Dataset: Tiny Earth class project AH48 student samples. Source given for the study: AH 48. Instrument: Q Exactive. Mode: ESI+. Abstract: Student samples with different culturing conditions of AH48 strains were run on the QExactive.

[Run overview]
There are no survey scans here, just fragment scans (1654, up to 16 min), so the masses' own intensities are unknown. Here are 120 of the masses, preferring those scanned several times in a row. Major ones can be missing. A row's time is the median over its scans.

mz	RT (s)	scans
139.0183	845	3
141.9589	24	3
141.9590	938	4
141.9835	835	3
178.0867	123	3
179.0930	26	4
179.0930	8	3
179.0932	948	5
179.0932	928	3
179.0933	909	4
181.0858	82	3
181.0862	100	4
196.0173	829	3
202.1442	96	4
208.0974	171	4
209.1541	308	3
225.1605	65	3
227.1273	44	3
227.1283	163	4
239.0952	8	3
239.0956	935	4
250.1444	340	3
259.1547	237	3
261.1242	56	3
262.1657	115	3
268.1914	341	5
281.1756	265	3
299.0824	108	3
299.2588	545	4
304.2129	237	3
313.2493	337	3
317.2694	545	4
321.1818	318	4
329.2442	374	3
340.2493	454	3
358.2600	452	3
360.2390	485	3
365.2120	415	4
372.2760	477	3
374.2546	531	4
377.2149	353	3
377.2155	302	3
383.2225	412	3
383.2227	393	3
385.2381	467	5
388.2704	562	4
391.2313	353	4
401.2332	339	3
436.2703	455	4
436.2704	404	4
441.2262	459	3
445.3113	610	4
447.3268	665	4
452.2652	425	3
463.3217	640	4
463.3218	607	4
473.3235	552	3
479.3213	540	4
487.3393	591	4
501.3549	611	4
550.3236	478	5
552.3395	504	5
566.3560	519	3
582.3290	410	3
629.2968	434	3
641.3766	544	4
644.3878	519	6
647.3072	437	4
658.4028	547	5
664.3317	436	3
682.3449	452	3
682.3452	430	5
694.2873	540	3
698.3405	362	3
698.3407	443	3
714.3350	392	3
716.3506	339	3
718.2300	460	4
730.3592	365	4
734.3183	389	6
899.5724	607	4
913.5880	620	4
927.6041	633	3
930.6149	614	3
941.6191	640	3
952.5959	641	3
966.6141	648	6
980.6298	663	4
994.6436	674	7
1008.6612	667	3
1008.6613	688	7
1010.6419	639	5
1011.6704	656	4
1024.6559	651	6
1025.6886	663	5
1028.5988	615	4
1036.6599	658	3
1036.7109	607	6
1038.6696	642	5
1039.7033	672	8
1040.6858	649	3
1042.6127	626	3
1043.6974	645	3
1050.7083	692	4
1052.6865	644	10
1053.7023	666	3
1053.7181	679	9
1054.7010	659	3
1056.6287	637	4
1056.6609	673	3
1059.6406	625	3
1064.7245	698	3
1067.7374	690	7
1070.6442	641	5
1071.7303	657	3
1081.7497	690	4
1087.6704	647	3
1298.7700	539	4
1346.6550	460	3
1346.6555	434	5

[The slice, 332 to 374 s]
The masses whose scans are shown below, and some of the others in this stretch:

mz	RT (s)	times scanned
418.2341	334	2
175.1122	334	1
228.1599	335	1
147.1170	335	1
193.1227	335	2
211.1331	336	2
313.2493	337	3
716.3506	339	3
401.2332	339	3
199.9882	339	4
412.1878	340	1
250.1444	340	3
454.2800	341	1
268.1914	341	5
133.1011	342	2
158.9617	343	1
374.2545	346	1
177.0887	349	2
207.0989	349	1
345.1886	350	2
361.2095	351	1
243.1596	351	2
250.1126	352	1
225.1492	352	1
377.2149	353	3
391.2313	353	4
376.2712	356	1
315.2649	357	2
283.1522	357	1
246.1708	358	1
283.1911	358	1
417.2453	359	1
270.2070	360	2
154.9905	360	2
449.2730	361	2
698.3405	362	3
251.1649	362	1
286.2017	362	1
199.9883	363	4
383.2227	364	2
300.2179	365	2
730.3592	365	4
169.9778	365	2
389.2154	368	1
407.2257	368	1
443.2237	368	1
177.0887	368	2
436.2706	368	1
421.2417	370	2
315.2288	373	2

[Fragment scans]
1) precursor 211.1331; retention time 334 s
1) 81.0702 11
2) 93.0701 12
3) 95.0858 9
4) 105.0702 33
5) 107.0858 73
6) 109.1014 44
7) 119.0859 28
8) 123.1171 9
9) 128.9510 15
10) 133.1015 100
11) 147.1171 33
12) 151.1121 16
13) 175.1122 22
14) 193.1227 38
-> C12H18O3, [M+H]+: Jasmonic acid or an isomer (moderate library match). OC(=O)CC1CCC(=O)C1CC=CCC.
Peaks:
- 193.1227 C12H17O2+ (loss of H2O)
- 175.1122 C12H15O+ (loss of 2 H2O)
- 151.1121 C10H15O+ (loss of C2H4O2)
- 147.1171 C11H15+ (loss of CH2O2 + H2O)
- 133.1015 C10H13+ (loss of C2H6O3)
- 123.1171 C9H15+ (loss of C3H4O3)
- 119.0859 C9H11+ (loss of C3H8O3)
- 109.1014 C8H13+
- 107.0858 C8H11+
- 105.0702 C8H9+
- 95.0858 C7H11+
- 93.0701 C7H9+
- 81.0702 C6H9+

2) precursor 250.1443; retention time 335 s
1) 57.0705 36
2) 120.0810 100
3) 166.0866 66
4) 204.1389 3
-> Composition C14H20NO3+; not identified further. Confidence 1.00.
Peaks:
- 166.0866 C9H12NO2+ (loss of C5H8O)
- 120.0810 C8H10N+
- 57.0705 C4H9+

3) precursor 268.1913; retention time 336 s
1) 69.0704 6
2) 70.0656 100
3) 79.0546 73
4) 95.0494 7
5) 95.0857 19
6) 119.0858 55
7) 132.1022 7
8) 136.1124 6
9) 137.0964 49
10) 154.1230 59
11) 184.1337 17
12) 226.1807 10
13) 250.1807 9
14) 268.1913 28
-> Composition C15H26NO3+; not identified further. Confidence 1.00.
Peaks:
- 268.1913 precursor
- 250.1807 C15H24NO2+ (loss of H2O)
- 226.1807 C13H24NO2+ (loss of C2H2O)
- 184.1337 C10H18NO2+ (loss of C5H8O)
- 154.1230 C9H16NO+
- 137.0964 C9H13O+
- 136.1124 C9H14N+
- 132.1022 C6H14NO2+
- 119.0858 C9H11+
- 95.0857 C7H11+
- 95.0494 C6H7O+
- 79.0546 C6H7+
- 70.0656 C4H8N+
- 69.0704 C5H9+

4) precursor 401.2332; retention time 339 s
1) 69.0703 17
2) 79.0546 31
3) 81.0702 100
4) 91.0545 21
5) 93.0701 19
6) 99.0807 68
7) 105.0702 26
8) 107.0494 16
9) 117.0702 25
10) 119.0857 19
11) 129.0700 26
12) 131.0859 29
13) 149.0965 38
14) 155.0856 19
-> Composition C24H33O5+; not identified further. Confidence 1.00.
Peaks:
- 155.0856 C12H11+
- 149.0965 C10H13O+
- 131.0859 C10H11+
- 129.0700 C10H9+
- 119.0857 C9H11+
- 117.0702 C9H9+
- 107.0494 C7H7O+
- 105.0702 C8H9+
- 99.0807 C6H11O+
- 93.0701 C7H9+
- 91.0545 C7H7+
- 81.0702 C6H9+
- 79.0546 C6H7+
- 69.0703 C5H9+

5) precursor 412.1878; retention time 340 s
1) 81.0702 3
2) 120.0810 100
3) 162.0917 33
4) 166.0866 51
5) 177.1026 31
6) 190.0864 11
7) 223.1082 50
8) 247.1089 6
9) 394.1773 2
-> Ion C22H26N3O5+, likely [M+H]+ of C22H25N3O5; structure open. Confidence 1.00.
Peaks:
- 247.1089 C13H15N2O3+
- 223.1082 C11H15N2O3+
- 190.0864 C11H12NO2+
- 177.1026 C10H13N2O+
- 166.0866 C9H12NO2+
- 162.0917 C10H12NO+
- 120.0810 C8H10N+
Possible structures for C22H25N3O5 [M+H]+ (probability):
- 22% CC(=O)NC(Cc1ccccc1)C(=O)NCC(=O)NC(Cc1ccccc1)C(=O)O (in silico)
- 78% none of these

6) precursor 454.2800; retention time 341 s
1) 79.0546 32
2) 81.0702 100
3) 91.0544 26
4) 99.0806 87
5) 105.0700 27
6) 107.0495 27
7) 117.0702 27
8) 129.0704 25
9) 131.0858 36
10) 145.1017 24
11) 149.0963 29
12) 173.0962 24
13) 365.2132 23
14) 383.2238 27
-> Ion C24H40NO7+, likely [M+NH4]+ of C24H36O7; structure open. Confidence 0.96.
Peaks:
- 383.2238 C24H31O4+
- 365.2132 C24H29O3+
- 173.0962 C12H13O+
- 149.0963 C10H13O+
- 145.1017 C11H13+
- 131.0858 C10H11+
- 129.0704 C10H9+
- 117.0702 C9H9+
- 107.0495 C7H7O+
- 105.0700 C8H9+
- 99.0806 C6H11O+
- 91.0544 C7H7+
- 81.0702 C6H9+
- 79.0546 C6H7+

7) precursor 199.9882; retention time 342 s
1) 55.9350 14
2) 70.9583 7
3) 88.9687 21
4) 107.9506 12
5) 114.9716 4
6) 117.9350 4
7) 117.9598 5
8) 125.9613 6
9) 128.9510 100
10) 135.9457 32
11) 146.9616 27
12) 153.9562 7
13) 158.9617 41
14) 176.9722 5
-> Likely inorganic or metal-containing ion. Confidence 0.80.

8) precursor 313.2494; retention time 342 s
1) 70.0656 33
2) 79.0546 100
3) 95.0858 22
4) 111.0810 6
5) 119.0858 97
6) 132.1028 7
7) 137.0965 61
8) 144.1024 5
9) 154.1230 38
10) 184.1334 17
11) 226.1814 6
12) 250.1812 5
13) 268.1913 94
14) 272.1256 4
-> Tentative composition C17H33N2O3+. Confidence 0.60.
Peaks:
- 268.1913 C15H26NO3+ (loss of C2H7N)
- 250.1812 C15H24NO2+
- 226.1814 C13H24NO2+ (loss of C4H9NO)
- 184.1334 C10H18NO2+
- 154.1230 C9H16NO+
- 144.1024 C7H14NO2+
- 137.0965 C9H13O+
- 132.1028 C6H14NO2+
- 119.0858 C9H11+
- 111.0810 C7H11O+
- 95.0858 C7H11+
- 79.0546 C6H7+
- 70.0656 C4H8N+

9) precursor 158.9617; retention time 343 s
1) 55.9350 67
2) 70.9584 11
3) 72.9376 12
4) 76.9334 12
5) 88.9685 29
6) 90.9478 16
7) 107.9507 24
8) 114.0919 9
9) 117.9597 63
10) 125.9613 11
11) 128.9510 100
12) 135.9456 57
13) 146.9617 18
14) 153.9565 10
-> Likely salt cluster ion. Confidence 0.80.

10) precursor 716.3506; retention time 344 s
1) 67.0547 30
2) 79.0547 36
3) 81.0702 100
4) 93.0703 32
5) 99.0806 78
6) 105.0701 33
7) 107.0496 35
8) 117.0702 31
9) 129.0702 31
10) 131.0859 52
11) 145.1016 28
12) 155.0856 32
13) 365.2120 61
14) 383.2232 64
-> Tentative composition C34H54NO15+. Confidence 0.53.
Peaks:
- 383.2232 C24H31O4+
- 365.2120 C24H29O3+
- 155.0856 C12H11+
- 145.1016 C11H13+
- 131.0859 C10H11+
- 129.0702 C10H9+
- 117.0702 C9H9+
- 107.0496 C7H7O+
- 105.0701 C8H9+
- 99.0806 C6H11O+
- 93.0703 C7H9+
- 81.0702 C6H9+
- 79.0547 C6H7+
- 67.0547 C5H7+

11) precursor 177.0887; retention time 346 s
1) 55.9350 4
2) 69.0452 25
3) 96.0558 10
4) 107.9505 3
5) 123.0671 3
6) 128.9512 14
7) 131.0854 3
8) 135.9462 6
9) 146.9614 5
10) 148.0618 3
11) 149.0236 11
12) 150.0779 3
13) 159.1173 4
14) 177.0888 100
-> Composition C7H9N6+; not identified further. This scan alone may not settle the call.

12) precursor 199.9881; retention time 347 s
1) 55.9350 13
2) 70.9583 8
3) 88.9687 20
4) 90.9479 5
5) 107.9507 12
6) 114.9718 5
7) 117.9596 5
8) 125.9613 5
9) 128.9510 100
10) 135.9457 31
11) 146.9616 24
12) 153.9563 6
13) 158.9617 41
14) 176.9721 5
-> Likely inorganic or metal-containing ion. Confidence 0.80.

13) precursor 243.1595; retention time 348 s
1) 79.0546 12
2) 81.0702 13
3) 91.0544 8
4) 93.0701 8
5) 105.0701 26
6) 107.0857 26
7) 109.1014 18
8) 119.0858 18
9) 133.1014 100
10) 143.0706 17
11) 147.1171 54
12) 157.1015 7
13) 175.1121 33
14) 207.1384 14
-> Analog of Methyl jasmonate (CCC=CCC1C(=O)CCC1CC(=O)OC); mass difference +18.0106, +H2O. That gives C13H23O4+. The link is tentative.
Peaks:
- 207.1384 C13H19O2+ (loss of 2 H2O)
- 175.1121 C12H15O+
- 147.1171 C11H15+
- 133.1014 C10H13+
- 119.0858 C9H11+
- 109.1014 C8H13+
- 107.0857 C8H11+
- 105.0701 C8H9+
- 93.0701 C7H9+
- 91.0544 C7H7+
- 81.0702 C6H9+
- 79.0546 C6H7+

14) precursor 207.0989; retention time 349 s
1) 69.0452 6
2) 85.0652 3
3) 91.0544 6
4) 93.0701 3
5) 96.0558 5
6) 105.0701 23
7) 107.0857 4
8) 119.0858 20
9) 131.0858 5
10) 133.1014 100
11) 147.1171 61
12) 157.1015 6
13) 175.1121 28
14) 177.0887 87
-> Precursor loses CH2O to 177.0887. Low-mass fragments fit 69.0452 C3H5N2+. Formula: undetermined. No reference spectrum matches.

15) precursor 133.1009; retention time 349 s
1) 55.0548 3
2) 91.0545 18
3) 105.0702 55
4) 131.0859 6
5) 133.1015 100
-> Composition C10H13+; not identified further. Confidence 1.00.
Peaks:
- 133.1015 precursor
- 105.0702 C8H9+ (loss of C2H4)
- 91.0545 C7H7+ (loss of C3H6)
- 55.0548 C4H7+ (loss of C6H6)

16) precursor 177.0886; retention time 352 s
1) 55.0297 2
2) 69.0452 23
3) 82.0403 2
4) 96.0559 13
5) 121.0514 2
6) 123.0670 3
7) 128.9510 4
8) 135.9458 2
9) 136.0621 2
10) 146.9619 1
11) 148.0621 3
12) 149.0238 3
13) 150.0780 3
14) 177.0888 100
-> Composition C7H9N6+; not identified further. Possibly formed in the source. Confidence 0.99.
Peaks:
- 177.0888 precursor
- 150.0780 C6H8N5+ (loss of HCN)
- 148.0621 C6H6N5+ (loss of CH3N)
- 136.0621 C5H6N5+ (loss of C2H3N)
- 123.0670 C5H7N4+ (loss of C2H2N2)
- 121.0514 C5H5N4+ (loss of C2H4N2)
- 96.0559 C4H6N3+ (loss of C3H3N3)
- 82.0403 C3H4N3+ (loss of C4H5N3)
- 69.0452 C3H5N2+
- 55.0297 C2H3N2+

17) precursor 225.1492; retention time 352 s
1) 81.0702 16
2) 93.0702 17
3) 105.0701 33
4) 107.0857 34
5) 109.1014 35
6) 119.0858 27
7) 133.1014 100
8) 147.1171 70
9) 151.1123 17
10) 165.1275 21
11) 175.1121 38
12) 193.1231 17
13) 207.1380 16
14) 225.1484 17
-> Ion C13H21O3+, likely [M+H]+ of C13H20O3; structure open. Confidence 0.71.
Peaks:
- 225.1484 precursor
- 207.1380 C13H19O2+ (loss of H2O)
- 193.1231 C12H17O2+ (loss of CH4O)
- 175.1121 C12H15O+
- 165.1275 C11H17O+ (loss of C2H4O2)
- 151.1123 C10H15O+ (loss of C3H6O2)
- 147.1171 C11H15+ (loss of C2H6O3)
- 133.1014 C10H13+ (loss of C3H8O3)
- 119.0858 C9H11+
- 109.1014 C8H13+
- 107.0857 C8H11+
- 105.0701 C8H9+
- 93.0702 C7H9+
- 81.0702 C6H9+
Possible structures for C13H20O3 [M+H]+ (probability):
- 12% Methyl jasmonate, CCC=CCC1C(=O)CCC1CC(=O)OC
- 7% methyl 7-(5-oxocyclopenten-1-yl)heptanoate, COC(=O)CCCCCCC1=CCCC1=O
- 81% none of these

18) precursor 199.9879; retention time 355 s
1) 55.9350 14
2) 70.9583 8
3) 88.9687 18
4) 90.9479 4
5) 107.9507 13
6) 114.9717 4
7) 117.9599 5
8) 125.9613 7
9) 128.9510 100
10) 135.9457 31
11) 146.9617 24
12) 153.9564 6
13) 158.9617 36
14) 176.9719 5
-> Likely inorganic or metal-containing ion. Confidence 0.80.

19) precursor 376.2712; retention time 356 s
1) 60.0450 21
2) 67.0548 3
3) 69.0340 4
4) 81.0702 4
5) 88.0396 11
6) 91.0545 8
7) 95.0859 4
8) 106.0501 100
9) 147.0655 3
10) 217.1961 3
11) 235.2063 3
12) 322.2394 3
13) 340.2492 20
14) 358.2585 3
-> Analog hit: 3-hydroxyhexadecanoyl serine | CCCCCCCCCCCCCC(O)CC(=O)NC(CO)C(=O)O | [M+H]+ | delta +15.9949 | +O. That gives C19H37NO6 ([M+H]+). Probably an extra oxygen (hydroxylated or oxidized form); the site is not known. The link is tentative.
Peaks:
- 358.2585 C19H36NO5+ (loss of H2O)
- 340.2492 C19H34NO4+ (loss of 2 H2O)
- 235.2063 C16H27O+
- 106.0501 C3H8NO3+
- 95.0859 C7H11+
- 88.0396 C3H6NO2+
- 81.0702 C6H9+
- 67.0548 C5H7+
- 60.0450 C2H6NO+

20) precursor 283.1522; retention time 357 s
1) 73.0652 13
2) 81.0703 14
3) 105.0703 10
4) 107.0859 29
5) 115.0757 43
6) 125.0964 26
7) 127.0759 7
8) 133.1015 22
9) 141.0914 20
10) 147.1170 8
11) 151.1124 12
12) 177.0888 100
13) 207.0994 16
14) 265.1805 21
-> Low-mass fragments fit 147.1170 C11H15+, 141.0914 C8H13O2+, 133.1015 C10H13+, 127.0759 C7H11O2+, 125.0964 C8H13O+, 115.0757 C6H11O2+, 107.0859 C8H11+, 105.0703 C8H9+, 81.0703 C6H9+, 73.0652 C4H9O+. Formula: undetermined. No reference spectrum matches.

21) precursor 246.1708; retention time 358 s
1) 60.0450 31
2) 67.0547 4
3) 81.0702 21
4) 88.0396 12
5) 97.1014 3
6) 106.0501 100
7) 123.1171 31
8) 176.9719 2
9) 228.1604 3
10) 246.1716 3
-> Composition C12H24NO4+; not identified further. Confidence 1.00.
Peaks:
- 246.1716 precursor
- 123.1171 C9H15+
- 106.0501 C3H8NO3+
- 88.0396 C3H6NO2+
- 81.0702 C6H9+
- 60.0450 C2H6NO+

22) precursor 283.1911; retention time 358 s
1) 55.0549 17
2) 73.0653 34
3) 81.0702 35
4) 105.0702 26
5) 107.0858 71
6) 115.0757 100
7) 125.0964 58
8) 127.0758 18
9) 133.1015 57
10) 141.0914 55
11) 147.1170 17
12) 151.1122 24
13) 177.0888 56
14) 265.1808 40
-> Composition C16H27O4+; not identified further. Confidence 0.95.
Peaks:
- 265.1808 C16H25O3+ (loss of H2O)
- 151.1122 C10H15O+
- 147.1170 C11H15+
- 141.0914 C8H13O2+
- 133.1015 C10H13+
- 127.0758 C7H11O2+
- 125.0964 C8H13O+
- 115.0757 C6H11O2+
- 107.0858 C8H11+
- 105.0702 C8H9+
- 81.0702 C6H9+
- 73.0653 C4H9O+
- 55.0549 C4H7+

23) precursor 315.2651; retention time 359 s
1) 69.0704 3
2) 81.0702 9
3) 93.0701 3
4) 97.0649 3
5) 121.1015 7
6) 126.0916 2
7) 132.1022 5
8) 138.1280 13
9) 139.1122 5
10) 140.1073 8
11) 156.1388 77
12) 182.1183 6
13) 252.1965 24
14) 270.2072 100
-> Precursor loses C2H7N to 270.2072. Tentative formulas, best first: C17H35N2O3+, score 0.86. Top candidate: [M+H]+ of C17H34N2O3. Assuming C17H35N2O3+: fragment formulas: 270.2072 C15H28NO3+, 252.1965 C15H26NO2+, 156.1388 C9H18NO+, 140.1073 C8H14NO+, 139.1122 C9H15O+, 138.1280 C9H16N+, 132.1022 C6H14NO2+, 121.1015 C9H13+, 81.0702 C6H9+. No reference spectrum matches.

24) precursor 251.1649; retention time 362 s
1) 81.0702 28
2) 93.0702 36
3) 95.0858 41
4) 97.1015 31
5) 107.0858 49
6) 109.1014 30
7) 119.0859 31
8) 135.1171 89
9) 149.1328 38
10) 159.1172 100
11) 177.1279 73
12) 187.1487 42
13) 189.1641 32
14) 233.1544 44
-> Composition C15H23O3+; not identified further. Confidence 1.00.
Peaks:
- 233.1544 C15H21O2+ (loss of H2O)
- 189.1641 C14H21+ (loss of CH2O3)
- 187.1487 C14H19+ (loss of CH2O2 + H2O)
- 177.1279 C12H17O+ (loss of C3H6O2)
- 159.1172 C12H15+ (loss of C3H8O3)
- 149.1328 C11H17+
- 135.1171 C10H15+
- 119.0859 C9H11+
- 109.1014 C8H13+
- 107.0858 C8H11+
- 97.1015 C7H13+
- 95.0858 C7H11+
- 93.0702 C7H9+
- 81.0702 C6H9+

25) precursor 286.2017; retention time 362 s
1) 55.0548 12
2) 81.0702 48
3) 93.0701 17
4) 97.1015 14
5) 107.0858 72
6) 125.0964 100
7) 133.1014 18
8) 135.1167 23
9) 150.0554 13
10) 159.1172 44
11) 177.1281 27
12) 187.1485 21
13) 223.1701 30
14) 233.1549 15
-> Composition C15H28NO4+; not identified further. Confidence 0.99.
Peaks:
- 233.1549 C15H21O2+ (loss of 2 H2O + NH3)
- 223.1701 C14H23O2+ (loss of CH5NO2)
- 187.1485 C14H19+
- 177.1281 C12H17O+
- 159.1172 C12H15+
- 150.0554 C8H8NO2+
- 135.1167 C10H15+
- 133.1014 C10H13+
- 125.0964 C8H13O+
- 107.0858 C8H11+
- 97.1015 C7H13+
- 93.0701 C7H9+
- 81.0702 C6H9+
- 55.0548 C4H7+

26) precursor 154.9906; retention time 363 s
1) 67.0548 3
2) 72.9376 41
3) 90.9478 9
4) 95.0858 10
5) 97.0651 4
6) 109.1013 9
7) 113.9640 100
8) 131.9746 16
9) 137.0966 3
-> Likely inorganic or metal-containing ion. Confidence 0.80.

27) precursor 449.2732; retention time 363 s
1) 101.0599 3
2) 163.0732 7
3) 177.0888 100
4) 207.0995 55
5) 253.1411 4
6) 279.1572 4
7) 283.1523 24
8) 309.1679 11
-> Formula: undetermined. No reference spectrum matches.

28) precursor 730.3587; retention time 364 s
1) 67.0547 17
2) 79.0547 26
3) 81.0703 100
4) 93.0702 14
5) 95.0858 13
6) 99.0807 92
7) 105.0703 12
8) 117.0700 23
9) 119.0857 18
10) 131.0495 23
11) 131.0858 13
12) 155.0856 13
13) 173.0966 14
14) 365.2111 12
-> Low-mass fragments fit 155.0856 C12H11+, 131.0858 C10H11+, 119.0857 C9H11+, 117.0700 C9H9+, 105.0703 C8H9+, 99.0807 C6H11O+, 95.0858 C7H11+, 93.0702 C7H9+, 81.0703 C6H9+, 79.0547 C6H7+, 67.0547 C5H7+. Tentative formulas, best first: C35H57NO13P+, score 0.20. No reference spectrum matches.

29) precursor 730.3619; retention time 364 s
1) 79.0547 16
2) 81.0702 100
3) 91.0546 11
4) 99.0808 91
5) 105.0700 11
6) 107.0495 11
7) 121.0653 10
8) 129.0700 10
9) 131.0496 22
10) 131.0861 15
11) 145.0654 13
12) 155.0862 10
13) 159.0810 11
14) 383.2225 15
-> Low-mass fragments fit 155.0862 C12H11+, 131.0861 C10H11+, 129.0700 C10H9+, 121.0653 C8H9O+, 107.0495 C7H7O+, 105.0700 C8H9+, 99.0808 C6H11O+, 91.0546 C7H7+, 81.0702 C6H9+, 79.0547 C6H7+. Tentative formulas, best first: C43H56NO5S2+, score 0.47; C30H56N3O17+, score 0.10. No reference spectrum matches.

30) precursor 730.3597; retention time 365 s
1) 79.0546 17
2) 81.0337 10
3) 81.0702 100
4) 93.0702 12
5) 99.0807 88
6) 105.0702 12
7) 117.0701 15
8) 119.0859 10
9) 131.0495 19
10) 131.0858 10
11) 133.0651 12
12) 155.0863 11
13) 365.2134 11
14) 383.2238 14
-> Low-mass fragments fit 155.0863 C12H11+, 131.0858 C10H11+, 119.0859 C9H11+, 117.0701 C9H9+, 105.0702 C8H9+, 99.0807 C6H11O+, 93.0702 C7H9+, 81.0702 C6H9+, 81.0337 C5H5O+, 79.0546 C6H7+. Tentative formulas, best first: C42H52NO10+, score 0.37. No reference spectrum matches.

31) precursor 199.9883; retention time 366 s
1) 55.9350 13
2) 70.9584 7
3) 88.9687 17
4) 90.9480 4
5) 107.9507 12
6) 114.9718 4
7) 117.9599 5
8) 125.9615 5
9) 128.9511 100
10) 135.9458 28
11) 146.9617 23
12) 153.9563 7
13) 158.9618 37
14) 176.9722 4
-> Likely inorganic or metal-containing ion. Confidence 0.80.

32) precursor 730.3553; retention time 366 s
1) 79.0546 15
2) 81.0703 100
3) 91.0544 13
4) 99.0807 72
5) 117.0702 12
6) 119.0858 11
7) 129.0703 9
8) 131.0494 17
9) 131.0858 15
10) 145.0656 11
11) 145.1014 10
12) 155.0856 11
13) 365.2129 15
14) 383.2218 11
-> Low-mass fragments fit 155.0856 C12H11+, 145.1014 C11H13+, 131.0858 C10H11+, 129.0703 C10H9+, 119.0858 C9H11+, 117.0702 C9H9+, 99.0807 C6H11O+, 91.0544 C7H7+, 81.0703 C6H9+, 79.0546 C6H7+. Formula: undetermined. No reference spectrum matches.

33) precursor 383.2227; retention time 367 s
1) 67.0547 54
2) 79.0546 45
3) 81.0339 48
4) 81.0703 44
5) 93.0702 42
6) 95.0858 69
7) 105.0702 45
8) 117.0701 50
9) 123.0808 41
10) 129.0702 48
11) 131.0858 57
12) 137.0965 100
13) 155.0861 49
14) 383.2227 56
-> Composition C24H31O4+; not identified further. Confidence 0.99.
Peaks:
- 383.2227 precursor
- 155.0861 C12H11+
- 137.0965 C9H13O+
- 131.0858 C10H11+
- 129.0702 C10H9+
- 123.0808 C8H11O+
- 117.0701 C9H9+
- 105.0702 C8H9+
- 95.0858 C7H11+
- 93.0702 C7H9+
- 81.0703 C6H9+
- 81.0339 C5H5O+
- 79.0546 C6H7+
- 67.0547 C5H7+

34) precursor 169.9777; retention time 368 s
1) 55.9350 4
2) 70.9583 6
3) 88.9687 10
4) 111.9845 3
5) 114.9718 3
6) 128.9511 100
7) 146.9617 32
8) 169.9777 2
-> Likely inorganic or metal-containing ion. Confidence 0.80.

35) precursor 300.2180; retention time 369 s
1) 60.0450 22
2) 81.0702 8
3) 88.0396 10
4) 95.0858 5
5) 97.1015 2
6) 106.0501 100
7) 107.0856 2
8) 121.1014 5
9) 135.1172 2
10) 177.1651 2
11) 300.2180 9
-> Ion C16H30NO4+, likely [M+H]+ of C16H29NO4; structure open. Confidence 0.92.
Peaks:
- 300.2180 precursor
- 121.1014 C9H13+
- 106.0501 C3H8NO3+
- 95.0858 C7H11+
- 88.0396 C3H6NO2+
- 81.0702 C6H9+
- 60.0450 C2H6NO+

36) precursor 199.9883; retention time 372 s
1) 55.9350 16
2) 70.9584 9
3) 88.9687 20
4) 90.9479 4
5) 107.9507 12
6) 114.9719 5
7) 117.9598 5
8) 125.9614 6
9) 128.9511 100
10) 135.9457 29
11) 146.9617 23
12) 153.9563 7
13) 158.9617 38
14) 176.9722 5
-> Likely inorganic or metal-containing ion. Confidence 0.80.

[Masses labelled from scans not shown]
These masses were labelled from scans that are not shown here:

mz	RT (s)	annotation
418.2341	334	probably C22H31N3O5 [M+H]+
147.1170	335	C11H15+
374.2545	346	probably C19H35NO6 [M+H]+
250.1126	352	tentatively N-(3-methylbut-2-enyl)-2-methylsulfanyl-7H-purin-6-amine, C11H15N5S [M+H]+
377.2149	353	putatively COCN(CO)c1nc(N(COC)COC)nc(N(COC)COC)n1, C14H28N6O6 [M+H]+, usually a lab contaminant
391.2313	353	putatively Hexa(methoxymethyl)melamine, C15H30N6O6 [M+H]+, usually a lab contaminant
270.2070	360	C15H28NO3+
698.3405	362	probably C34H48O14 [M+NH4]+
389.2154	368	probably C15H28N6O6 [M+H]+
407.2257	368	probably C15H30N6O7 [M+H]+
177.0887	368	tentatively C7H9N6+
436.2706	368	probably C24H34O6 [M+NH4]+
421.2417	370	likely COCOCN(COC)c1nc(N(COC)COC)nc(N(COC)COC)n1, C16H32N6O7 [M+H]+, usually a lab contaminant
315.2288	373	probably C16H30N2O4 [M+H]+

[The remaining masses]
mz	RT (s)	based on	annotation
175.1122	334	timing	probably [M+H-2H2O]+ of the molecule that gives 211.1331 (tentatively Jasmonic acid or an isomer)
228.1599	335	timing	probably [M+NH4]+ of the molecule that gives 211.1331 (tentatively Jasmonic acid or an isomer)
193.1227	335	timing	probably [M+H-H2O]+ of the molecule that gives 211.1331 (tentatively Jasmonic acid or an isomer)
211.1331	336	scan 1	tentatively Jasmonic acid or an isomer, C12H18O3 [M+H]+
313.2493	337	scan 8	tentatively C17H33N2O3+
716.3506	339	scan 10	tentatively C34H54NO15+
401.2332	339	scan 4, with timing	probably [M+H-2H2O]+ of the molecule that gives 454.2800 (C24H36O7)
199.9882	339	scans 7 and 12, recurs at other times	probably an inorganic or metal-containing ion (perhaps background, or a peak's tail)
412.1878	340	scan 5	probably C22H25N3O5 [M+H]+
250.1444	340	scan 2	C14H20NO3+
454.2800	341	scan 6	probably C24H36O7 [M+NH4]+
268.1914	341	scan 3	C15H26NO3+
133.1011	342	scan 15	C10H13+
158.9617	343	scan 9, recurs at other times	probably a salt cluster ion (perhaps background, or a peak's tail)
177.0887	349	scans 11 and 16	probably C7H9N6+
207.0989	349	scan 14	unknown
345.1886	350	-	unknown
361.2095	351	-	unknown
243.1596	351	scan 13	C13H23O4+
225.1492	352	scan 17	probably C13H20O3 [M+H]+
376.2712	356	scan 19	probably C19H37NO6 [M+H]+
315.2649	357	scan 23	unknown
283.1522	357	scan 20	unknown
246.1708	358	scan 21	C12H24NO4+
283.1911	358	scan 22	C16H27O4+
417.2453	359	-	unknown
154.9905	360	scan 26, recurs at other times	probably an inorganic or metal-containing ion (perhaps background, or a peak's tail)
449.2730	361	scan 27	unknown
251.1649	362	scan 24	C15H23O3+
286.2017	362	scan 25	C15H28NO4+
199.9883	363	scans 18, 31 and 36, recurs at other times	probably an inorganic or metal-containing ion (perhaps background, or a peak's tail)
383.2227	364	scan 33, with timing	probably [M+H-2H2O]+ of the molecule that gives 436.2706 (C24H34O6)
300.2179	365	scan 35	probably C16H29NO4 [M+H]+
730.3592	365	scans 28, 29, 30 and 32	unknown
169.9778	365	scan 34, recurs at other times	probably an inorganic or metal-containing ion (perhaps background, or a peak's tail)
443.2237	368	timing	probably [M+Na]+ of the molecule that gives 421.2417 (likely COCOCN(COC)c1nc(N(COC)COC)nc(N(COC)COC)n1), usually a lab contaminant

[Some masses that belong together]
- At 336 s, 4 masses probably come from one molecule, tentatively Jasmonic acid or an isomer (C12H18O3): 211.1331 [M+H]+, 228.1599 [M+NH4]+, 193.1227 [M+H-H2O]+ and 175.1122 [M+H-2H2O]+.
- At 341 s, 2 masses probably come from one molecule, C24H36O7: 454.2800 [M+NH4]+ and 401.2332 [M+H-2H2O]+.
- At 368 s, 2 masses probably come from one molecule, C24H34O6: 436.2706 [M+NH4]+ and 383.2227 [M+H-2H2O]+.
- At 370 s, 2 masses probably come from one molecule, likely COCOCN(COC)c1nc(N(COC)COC)nc(N(COC)COC)n1 (C16H32N6O7), usually a lab contaminant: 421.2417 [M+H]+ and 443.2237 [M+Na]+.